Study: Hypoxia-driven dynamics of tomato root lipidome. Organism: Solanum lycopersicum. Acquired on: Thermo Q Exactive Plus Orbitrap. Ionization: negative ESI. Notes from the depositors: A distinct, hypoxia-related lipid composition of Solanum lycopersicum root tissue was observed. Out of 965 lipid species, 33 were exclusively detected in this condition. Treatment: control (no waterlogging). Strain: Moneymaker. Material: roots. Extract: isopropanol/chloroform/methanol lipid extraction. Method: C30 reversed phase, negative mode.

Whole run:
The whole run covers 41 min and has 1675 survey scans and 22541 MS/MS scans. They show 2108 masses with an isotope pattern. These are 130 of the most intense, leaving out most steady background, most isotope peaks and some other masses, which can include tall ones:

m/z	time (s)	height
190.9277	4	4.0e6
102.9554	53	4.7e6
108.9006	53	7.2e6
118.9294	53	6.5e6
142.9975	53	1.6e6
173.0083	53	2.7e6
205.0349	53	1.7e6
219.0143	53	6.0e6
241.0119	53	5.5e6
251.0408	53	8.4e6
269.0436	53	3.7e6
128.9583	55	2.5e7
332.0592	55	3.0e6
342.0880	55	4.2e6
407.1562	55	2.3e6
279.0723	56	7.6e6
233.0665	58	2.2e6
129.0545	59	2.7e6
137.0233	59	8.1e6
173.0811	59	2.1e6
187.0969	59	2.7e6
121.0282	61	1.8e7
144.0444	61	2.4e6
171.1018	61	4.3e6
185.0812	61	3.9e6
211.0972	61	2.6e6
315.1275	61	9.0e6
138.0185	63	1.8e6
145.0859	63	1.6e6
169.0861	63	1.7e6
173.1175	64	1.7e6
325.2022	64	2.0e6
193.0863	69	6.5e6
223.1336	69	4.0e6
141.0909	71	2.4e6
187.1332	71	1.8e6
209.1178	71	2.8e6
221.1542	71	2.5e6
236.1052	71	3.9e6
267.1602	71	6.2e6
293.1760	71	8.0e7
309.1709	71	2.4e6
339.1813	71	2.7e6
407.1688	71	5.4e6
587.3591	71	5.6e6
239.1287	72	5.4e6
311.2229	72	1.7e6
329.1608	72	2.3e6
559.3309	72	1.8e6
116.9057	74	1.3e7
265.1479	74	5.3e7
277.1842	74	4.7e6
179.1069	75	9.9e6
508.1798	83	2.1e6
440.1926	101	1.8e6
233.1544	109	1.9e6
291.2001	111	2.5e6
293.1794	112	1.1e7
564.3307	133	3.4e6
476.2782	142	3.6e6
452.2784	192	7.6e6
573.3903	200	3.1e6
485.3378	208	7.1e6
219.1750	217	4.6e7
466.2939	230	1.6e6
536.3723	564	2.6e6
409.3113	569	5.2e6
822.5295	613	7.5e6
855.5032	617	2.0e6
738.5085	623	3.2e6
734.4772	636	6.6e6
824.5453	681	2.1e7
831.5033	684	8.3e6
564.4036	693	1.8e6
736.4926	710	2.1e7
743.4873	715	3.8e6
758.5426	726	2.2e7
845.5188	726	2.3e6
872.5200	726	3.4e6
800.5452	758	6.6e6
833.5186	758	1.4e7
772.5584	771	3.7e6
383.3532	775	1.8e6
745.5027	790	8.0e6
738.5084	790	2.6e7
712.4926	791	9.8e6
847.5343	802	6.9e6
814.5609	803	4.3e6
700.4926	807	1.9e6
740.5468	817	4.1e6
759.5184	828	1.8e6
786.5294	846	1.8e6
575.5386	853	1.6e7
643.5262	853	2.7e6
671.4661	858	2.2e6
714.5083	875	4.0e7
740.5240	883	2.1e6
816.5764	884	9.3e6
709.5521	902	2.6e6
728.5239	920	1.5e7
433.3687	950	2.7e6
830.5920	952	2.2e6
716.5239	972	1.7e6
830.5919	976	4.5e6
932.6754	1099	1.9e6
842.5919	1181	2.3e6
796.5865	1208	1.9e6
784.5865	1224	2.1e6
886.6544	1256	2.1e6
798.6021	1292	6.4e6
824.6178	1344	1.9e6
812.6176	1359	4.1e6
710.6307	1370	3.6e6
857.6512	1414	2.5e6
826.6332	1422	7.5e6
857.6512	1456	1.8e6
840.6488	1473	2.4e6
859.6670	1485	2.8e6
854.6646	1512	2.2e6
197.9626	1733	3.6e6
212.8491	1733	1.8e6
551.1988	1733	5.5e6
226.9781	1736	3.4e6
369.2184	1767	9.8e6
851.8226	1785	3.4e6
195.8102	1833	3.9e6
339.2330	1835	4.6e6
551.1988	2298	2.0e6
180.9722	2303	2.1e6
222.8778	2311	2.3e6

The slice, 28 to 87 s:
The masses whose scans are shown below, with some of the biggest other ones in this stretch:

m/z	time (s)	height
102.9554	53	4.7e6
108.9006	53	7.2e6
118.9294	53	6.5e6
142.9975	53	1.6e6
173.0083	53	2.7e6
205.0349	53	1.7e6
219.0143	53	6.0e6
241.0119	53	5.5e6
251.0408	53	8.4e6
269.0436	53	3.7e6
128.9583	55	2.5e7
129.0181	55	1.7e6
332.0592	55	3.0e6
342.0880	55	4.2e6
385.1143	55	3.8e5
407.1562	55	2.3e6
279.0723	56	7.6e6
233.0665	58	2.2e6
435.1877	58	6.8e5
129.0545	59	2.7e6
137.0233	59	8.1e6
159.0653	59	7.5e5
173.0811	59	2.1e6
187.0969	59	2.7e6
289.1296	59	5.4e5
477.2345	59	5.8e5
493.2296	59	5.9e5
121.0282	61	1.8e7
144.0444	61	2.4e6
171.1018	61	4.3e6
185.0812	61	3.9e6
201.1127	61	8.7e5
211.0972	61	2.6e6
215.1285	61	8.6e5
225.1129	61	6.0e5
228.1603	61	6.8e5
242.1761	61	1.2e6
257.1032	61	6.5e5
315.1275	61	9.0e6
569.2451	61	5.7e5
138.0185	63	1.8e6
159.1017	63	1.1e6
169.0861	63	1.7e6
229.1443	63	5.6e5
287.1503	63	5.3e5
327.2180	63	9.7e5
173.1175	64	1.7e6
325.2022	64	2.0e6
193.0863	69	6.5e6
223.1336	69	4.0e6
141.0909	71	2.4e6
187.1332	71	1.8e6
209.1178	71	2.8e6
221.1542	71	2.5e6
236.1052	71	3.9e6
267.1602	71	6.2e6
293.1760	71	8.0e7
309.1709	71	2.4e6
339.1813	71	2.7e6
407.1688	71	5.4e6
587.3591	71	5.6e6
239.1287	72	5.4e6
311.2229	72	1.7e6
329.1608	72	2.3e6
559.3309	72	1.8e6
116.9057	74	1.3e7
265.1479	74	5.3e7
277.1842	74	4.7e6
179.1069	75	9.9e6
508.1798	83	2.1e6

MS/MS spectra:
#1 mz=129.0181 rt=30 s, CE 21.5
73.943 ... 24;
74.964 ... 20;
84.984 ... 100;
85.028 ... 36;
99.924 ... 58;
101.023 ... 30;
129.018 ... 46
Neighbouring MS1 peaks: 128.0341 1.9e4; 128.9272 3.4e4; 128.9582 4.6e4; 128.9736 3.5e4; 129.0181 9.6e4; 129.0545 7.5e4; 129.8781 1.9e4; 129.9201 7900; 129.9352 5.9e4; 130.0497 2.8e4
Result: Reads as inorganic or metal-containing ion. A better scan would help confirm this. The spectrum may be mixed.

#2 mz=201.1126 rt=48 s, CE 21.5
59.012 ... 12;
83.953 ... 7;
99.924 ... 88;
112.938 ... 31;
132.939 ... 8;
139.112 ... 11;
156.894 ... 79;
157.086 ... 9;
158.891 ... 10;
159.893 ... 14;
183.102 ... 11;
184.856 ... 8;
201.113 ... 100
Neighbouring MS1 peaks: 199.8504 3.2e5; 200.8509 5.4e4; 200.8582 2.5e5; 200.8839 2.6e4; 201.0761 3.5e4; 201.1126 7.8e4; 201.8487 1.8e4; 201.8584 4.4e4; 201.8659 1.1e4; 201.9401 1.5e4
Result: Ion formula probably C10H17O4-. A better scan would help confirm this. The spectrum may be mixed.

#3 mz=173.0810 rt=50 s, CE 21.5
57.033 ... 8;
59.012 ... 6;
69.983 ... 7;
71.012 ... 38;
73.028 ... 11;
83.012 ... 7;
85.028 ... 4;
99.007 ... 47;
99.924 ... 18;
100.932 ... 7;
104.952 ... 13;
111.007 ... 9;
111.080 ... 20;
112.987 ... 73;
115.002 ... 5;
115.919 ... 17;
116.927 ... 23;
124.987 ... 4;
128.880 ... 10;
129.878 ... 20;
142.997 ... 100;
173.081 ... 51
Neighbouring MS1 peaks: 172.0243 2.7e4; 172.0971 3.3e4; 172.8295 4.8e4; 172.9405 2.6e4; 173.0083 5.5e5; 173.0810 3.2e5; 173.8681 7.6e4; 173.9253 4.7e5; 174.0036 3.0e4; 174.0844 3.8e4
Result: Reads as inorganic or metal-containing ion. A better scan would help confirm this. The spectrum may be mixed.

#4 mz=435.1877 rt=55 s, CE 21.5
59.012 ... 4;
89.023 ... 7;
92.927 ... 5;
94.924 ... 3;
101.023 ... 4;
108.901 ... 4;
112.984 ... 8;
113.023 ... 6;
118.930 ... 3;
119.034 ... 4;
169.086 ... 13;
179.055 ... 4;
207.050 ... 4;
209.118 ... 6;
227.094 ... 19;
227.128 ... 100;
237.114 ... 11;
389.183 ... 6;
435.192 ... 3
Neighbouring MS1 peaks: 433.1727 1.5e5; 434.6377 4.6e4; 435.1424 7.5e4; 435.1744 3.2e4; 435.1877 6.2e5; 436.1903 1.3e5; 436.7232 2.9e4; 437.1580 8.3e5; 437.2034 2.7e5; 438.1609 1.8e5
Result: Ion formula C19H31O11-; adduct and structure open.
Annotated peaks: 169.086 = C9H13O3-; 207.050 = C7H11O7-; 209.118 = C12H17O3-; 227.128 = C12H19O4-; 237.114 = C13H17O4-; 435.192 = C19H31O11- precursor

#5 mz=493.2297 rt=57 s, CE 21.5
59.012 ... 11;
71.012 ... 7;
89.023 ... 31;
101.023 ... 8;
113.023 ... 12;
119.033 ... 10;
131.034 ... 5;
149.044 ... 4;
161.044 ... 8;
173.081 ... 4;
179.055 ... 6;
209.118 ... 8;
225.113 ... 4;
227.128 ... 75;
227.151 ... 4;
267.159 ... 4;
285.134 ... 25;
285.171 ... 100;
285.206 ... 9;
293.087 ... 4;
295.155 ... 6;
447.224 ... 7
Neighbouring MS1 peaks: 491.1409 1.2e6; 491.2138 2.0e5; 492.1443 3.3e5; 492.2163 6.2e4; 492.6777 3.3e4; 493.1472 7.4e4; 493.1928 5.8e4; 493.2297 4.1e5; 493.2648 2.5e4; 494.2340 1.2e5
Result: Ion formula C22H37O12-; adduct and structure open.
Annotated peaks: 209.118 = C12H17O3-; 227.128 = C12H19O4-; 285.134 = C14H21O6-; 285.171 = C15H25O5-; 295.155 = C16H23O5-; 447.224 = C21H35O10- (loss of CH2O2)

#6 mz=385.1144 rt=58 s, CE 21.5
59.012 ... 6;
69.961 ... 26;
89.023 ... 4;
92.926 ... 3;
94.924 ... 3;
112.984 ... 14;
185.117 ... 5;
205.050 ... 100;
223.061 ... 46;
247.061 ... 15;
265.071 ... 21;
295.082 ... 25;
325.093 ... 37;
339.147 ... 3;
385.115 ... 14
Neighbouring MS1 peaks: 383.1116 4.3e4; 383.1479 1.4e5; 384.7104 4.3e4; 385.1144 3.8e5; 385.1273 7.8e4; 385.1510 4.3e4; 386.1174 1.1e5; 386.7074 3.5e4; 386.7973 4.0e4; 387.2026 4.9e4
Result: Ion formula C17H21O10-; adduct and structure open. Class: Cinnamic acids and derivatives.
Annotated peaks: 185.117 = C10H17O3-; 205.050 = C11H9O4-; 223.061 = C11H11O5-; 247.061 = C13H11O5-; 265.071 = C13H13O6-; 295.082 = C14H15O7- (loss of C3H6O3); 325.093 = C15H17O8- (loss of C2H4O2); 385.115 = C17H21O10- precursor

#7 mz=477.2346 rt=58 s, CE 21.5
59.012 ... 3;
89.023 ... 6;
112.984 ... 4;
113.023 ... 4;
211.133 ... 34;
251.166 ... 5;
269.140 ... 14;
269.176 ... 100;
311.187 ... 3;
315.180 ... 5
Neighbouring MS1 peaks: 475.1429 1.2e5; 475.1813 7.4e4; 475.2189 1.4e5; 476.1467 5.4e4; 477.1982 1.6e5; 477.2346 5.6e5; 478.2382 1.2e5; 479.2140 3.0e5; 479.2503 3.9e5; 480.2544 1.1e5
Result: Ion formula C22H37O11-; adduct and structure open.
Annotated peaks: 211.133 = C12H19O3-; 251.166 = C15H23O3-; 269.176 = C15H25O4-

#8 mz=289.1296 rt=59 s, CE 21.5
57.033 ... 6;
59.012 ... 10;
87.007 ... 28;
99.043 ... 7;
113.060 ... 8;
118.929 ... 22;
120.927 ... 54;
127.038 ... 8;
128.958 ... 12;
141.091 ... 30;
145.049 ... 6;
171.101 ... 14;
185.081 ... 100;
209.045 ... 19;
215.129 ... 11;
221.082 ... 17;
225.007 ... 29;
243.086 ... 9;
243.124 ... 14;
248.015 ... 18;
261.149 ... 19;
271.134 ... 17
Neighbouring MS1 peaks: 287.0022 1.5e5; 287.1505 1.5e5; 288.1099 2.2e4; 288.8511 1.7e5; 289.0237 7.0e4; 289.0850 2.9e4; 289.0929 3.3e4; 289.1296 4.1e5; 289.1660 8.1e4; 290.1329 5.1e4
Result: Ion formula probably C13H21O7-. The spectrum may be mixed.

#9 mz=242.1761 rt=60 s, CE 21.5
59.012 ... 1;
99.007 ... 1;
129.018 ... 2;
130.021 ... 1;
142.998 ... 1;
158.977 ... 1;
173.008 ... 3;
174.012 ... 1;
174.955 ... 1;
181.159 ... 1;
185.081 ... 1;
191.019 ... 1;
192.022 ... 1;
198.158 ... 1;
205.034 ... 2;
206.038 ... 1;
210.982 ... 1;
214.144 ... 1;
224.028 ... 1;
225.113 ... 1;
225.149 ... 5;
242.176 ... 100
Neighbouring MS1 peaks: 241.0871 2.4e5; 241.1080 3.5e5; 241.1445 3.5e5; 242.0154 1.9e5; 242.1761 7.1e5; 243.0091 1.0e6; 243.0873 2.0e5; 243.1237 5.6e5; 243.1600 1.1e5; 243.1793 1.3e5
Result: Ion formula probably C13H24NO3-. A better scan would help confirm this.

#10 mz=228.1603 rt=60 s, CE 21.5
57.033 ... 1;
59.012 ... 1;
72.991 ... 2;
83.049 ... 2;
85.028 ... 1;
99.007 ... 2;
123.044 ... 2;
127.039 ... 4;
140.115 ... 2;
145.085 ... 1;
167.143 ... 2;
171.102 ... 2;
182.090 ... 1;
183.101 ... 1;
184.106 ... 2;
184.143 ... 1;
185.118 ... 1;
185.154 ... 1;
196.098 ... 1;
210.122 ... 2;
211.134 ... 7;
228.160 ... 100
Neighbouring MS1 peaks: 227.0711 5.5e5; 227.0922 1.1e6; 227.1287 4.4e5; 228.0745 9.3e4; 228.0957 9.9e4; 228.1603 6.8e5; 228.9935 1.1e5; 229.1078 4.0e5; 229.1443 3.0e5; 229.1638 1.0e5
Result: Mass differences fit NH3 to 211.134, HNCO to 185.154, C2H7N to 183.101. Formula: undetermined. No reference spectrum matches.

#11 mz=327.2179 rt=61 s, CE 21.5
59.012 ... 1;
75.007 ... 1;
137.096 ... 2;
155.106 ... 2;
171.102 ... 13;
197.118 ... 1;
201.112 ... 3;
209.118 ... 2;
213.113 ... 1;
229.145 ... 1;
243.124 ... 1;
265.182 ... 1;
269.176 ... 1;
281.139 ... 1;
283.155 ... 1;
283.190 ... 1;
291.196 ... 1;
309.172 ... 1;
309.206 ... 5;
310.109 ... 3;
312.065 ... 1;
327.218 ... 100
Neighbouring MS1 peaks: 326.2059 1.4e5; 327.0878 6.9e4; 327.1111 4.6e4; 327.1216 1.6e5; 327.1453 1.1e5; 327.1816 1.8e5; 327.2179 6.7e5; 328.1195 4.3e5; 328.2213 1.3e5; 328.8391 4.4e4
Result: A weak lead: FA 18:2;O3, C18H32O5, [M-H]-.
Annotated peaks: 137.096 = C9H13O-; 171.102 = C9H15O3-; 197.118 = C11H17O3-; 201.112 = C10H17O4-; 209.118 = C12H17O3-; 213.113 = C11H17O4-; 229.145 = C12H21O4- (loss of C6H10O); 243.124 = C12H19O5- (loss of C6H12); 269.176 = C15H25O4- (loss of C3H6O); 283.155 = C15H23O5- (loss of C3H8); 283.190 = C16H27O4- (loss of C2H4O); 291.196 = C18H27O3- (loss of 2 H2O); 309.206 = C18H29O4- (loss of H2O); 327.218 = C18H31O5- precursor

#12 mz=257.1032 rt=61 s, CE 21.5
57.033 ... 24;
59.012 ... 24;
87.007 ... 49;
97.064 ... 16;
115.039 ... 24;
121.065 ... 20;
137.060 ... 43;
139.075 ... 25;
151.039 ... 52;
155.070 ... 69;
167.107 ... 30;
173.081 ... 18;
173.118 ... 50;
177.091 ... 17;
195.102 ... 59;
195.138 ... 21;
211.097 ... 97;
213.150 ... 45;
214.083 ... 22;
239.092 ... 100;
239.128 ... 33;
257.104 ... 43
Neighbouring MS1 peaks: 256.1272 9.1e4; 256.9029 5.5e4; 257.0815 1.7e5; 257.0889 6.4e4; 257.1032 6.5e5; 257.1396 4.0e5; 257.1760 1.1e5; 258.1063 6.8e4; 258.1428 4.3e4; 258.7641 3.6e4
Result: Ion formula C12H17O6-; adduct and structure open. The spectrum may be mixed.

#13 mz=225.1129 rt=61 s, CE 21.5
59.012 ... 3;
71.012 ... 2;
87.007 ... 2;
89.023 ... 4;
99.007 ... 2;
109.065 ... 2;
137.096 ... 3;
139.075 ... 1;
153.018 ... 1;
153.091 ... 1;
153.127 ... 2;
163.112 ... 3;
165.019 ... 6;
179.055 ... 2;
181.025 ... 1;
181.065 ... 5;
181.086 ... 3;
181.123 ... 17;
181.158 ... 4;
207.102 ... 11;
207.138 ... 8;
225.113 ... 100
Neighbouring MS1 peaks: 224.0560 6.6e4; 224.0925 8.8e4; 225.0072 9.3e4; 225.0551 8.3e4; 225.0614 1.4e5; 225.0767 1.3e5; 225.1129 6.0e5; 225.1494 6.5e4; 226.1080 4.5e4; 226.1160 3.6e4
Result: Ion formula probably C12H17O4-.

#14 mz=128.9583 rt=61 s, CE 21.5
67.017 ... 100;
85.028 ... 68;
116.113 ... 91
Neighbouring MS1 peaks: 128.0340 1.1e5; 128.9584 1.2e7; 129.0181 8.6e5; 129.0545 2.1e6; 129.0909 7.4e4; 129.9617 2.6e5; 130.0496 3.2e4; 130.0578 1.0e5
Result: Reads as inorganic or metal-containing ion. A better scan would help confirm this.

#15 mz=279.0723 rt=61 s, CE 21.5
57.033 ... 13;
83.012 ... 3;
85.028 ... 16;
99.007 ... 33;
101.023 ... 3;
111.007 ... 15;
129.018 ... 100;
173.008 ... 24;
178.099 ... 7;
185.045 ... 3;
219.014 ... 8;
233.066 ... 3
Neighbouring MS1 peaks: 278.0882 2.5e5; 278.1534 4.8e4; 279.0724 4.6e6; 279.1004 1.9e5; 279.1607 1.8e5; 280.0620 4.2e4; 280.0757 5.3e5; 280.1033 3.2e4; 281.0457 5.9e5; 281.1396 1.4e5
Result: Ion formula C10H15O9-; adduct and structure open.

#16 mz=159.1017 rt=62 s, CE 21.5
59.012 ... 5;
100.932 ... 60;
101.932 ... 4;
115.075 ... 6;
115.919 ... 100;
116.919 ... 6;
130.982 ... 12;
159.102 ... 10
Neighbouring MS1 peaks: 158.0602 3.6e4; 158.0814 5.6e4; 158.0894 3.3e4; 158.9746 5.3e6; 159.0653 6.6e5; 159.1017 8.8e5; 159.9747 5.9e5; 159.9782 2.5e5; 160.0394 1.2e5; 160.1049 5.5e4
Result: Reads as inorganic or metal-containing ion. The spectrum may be mixed.

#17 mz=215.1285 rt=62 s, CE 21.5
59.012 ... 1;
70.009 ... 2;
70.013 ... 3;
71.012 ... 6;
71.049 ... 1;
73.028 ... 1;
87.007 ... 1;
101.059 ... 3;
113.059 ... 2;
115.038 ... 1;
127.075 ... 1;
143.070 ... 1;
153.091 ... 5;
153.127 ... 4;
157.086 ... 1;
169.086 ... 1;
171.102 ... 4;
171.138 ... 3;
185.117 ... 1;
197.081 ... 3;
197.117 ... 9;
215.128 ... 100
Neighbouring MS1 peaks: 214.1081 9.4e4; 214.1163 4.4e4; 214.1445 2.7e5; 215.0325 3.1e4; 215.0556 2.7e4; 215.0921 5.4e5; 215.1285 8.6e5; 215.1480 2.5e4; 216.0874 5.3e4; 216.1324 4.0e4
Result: Ion formula probably C11H19O4-.

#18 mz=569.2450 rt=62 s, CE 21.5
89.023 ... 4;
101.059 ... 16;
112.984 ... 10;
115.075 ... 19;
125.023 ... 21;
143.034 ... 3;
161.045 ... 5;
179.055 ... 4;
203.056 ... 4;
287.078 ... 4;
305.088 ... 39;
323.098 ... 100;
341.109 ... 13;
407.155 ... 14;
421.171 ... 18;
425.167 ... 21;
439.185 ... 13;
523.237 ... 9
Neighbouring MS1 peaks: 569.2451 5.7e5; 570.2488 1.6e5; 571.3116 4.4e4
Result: Ion formula C24H41O15-; adduct and structure open. Class: Saccharolipids.
Annotated peaks: 161.045 = C6H9O5-; 287.078 = C12H15O8-; 305.088 = C12H17O9-; 323.098 = C12H19O10-; 341.109 = C12H21O11-; 407.155 = C17H27O11-; 421.171 = C18H29O11-; 425.167 = C17H29O12-

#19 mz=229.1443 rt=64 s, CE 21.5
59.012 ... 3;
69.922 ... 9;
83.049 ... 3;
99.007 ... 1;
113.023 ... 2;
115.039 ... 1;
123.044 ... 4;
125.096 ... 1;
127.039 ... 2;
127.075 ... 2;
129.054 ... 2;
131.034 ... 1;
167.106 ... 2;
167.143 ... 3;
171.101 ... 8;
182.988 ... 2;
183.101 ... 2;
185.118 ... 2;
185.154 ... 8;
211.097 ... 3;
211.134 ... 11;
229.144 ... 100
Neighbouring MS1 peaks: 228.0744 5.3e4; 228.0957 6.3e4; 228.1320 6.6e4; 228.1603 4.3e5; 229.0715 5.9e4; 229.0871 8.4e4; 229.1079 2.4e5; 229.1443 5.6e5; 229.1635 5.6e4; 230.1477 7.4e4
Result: Ion formula probably C12H21O4-.

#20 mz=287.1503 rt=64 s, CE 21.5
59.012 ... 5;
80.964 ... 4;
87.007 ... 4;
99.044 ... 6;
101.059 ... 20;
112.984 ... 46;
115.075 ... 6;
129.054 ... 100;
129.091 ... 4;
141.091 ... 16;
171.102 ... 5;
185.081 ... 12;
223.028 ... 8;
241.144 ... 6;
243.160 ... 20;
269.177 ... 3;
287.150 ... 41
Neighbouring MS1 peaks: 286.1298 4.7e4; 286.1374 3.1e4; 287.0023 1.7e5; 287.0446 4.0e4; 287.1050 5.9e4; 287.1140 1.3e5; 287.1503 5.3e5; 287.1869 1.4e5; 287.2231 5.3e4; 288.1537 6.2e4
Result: Ion formula C14H23O6-; adduct and structure open. This ion alone may not settle the call. The spectrum may be mixed.

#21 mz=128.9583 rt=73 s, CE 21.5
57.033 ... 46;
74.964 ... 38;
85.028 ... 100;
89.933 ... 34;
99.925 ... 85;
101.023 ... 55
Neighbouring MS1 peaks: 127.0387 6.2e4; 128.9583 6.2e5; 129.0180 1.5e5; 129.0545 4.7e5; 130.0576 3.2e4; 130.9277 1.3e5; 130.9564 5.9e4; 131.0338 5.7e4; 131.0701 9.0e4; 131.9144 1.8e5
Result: Reads as inorganic or metal-containing ion. A better scan would help confirm this. The spectrum may be mixed.

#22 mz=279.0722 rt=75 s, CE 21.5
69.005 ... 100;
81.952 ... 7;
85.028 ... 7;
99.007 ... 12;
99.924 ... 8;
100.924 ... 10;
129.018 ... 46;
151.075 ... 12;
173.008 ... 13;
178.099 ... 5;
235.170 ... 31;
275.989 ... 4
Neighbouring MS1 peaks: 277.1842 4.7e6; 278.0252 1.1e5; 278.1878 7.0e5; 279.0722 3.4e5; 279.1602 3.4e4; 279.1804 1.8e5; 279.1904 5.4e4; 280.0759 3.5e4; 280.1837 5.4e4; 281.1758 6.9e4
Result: Ion formula C10H15O9-; adduct and structure open. A better scan would help confirm this.

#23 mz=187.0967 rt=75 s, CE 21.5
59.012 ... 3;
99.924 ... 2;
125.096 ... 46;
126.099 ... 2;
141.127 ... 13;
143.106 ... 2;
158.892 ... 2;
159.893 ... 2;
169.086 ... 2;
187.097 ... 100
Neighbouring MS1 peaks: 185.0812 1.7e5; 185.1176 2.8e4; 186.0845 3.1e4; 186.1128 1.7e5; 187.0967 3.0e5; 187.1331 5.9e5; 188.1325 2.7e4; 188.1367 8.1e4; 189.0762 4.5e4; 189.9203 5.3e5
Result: Ion formula C9H15O4-; adduct and structure open. The spectrum may be mixed.

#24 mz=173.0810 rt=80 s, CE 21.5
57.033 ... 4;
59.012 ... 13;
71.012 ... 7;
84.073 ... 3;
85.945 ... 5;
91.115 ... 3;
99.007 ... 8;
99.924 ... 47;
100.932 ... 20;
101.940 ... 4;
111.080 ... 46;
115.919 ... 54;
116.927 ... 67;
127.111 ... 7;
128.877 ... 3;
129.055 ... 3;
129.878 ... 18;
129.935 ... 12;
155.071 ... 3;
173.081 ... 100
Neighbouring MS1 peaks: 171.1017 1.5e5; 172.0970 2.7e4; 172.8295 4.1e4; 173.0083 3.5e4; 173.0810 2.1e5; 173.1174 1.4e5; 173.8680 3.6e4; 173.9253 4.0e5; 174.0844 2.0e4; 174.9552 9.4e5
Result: Reads as inorganic or metal-containing ion. The spectrum may be mixed.

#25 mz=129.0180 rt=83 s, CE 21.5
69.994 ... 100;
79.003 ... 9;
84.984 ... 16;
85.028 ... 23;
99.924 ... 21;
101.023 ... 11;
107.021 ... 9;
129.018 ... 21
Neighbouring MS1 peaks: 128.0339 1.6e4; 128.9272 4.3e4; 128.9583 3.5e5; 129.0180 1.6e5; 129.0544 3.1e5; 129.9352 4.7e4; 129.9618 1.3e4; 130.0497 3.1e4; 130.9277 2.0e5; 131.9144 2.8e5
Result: Reads as inorganic or metal-containing ion. A better scan would help confirm this. The spectrum may be mixed.

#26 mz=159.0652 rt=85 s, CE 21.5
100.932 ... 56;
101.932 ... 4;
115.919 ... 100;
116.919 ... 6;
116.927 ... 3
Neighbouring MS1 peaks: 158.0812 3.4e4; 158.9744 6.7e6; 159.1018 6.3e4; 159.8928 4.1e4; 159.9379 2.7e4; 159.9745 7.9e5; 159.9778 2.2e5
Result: Reads as inorganic or metal-containing ion. The spectrum may be mixed.

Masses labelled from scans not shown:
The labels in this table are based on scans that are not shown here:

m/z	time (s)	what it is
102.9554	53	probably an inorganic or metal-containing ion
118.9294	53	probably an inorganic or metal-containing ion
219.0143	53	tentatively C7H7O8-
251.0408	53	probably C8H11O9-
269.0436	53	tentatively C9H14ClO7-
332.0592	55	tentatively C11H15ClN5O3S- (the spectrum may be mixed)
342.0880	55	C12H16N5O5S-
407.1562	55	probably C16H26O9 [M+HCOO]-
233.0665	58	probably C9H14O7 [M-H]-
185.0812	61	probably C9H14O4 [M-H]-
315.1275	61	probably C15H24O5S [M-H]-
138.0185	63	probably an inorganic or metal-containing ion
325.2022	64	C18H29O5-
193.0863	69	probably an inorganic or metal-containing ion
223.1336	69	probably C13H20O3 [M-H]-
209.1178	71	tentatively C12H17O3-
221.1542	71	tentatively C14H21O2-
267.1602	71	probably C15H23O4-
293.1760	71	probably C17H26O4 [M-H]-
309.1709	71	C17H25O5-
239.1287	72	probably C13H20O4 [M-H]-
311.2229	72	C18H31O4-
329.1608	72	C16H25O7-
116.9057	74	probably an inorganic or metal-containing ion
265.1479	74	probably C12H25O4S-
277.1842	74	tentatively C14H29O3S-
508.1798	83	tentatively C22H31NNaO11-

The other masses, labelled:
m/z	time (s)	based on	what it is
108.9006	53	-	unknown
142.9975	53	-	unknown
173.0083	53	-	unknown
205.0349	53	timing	probably [M-H]- of the molecule that gives 251.0408 (C7H10O7)
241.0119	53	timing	probably [M+Cl]- of the molecule that gives 251.0408 (C7H10O7)
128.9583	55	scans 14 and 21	probably an inorganic or metal-containing ion
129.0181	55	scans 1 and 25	probably an inorganic or metal-containing ion
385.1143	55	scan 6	C17H21O10-
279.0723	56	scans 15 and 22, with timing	probably [M+HCOO]- of the molecule that gives 233.0665 (C9H14O7)
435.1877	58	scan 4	C19H31O11-
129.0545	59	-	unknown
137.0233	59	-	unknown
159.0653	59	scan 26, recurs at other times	probably an inorganic or metal-containing ion (perhaps background, or a peak's tail)
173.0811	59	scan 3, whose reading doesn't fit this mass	unknown
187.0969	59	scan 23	probably C9H15O4- (the spectrum may be mixed)
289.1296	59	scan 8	tentatively C13H21O7- (the spectrum may be mixed)
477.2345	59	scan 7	C22H37O11-
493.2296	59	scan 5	C22H37O12-
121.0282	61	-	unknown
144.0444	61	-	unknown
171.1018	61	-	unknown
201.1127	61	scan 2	tentatively C10H17O4- (the spectrum may be mixed)
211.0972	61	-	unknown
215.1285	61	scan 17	tentatively C11H19O4-
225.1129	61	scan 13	tentatively C12H17O4-
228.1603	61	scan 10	unknown
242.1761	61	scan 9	tentatively C13H24NO3-
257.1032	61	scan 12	probably C12H17O6- (the spectrum may be mixed)
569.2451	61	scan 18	C24H41O15-
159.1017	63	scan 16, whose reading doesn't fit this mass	unknown
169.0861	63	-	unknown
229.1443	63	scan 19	tentatively C12H21O4-
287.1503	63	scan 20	probably C14H23O6- (the spectrum may be mixed)
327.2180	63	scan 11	tentatively FA 18:2;O3, C18H32O5 [M-H]-
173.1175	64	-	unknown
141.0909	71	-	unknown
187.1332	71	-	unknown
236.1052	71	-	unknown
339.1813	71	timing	probably [M+HCOO]- of the molecule that gives 293.1760 (C17H26O4)
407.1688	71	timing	probably [M+CF3COO]- of the molecule that gives 293.1760 (C17H26O4)
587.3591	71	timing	probably [2M-H]- of the molecule that gives 293.1760 (C17H26O4)
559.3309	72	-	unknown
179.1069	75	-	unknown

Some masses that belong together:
- At 53 s, 3 masses probably come from one molecule, C7H10O7: 251.0408 [M+HCOO]-, 205.0349 [M-H]- and 241.0119 [M+Cl]-.
- At 58 s, 2 masses probably come from one molecule, C9H14O7: 233.0665 [M-H]- and 279.0723 [M+HCOO]-.
- At 71 s, 4 masses probably come from one molecule, C17H26O4: 293.1760 [M-H]-, 339.1813 [M+HCOO]-, 407.1688 [M+CF3COO]- and 587.3591 [2M-H]-.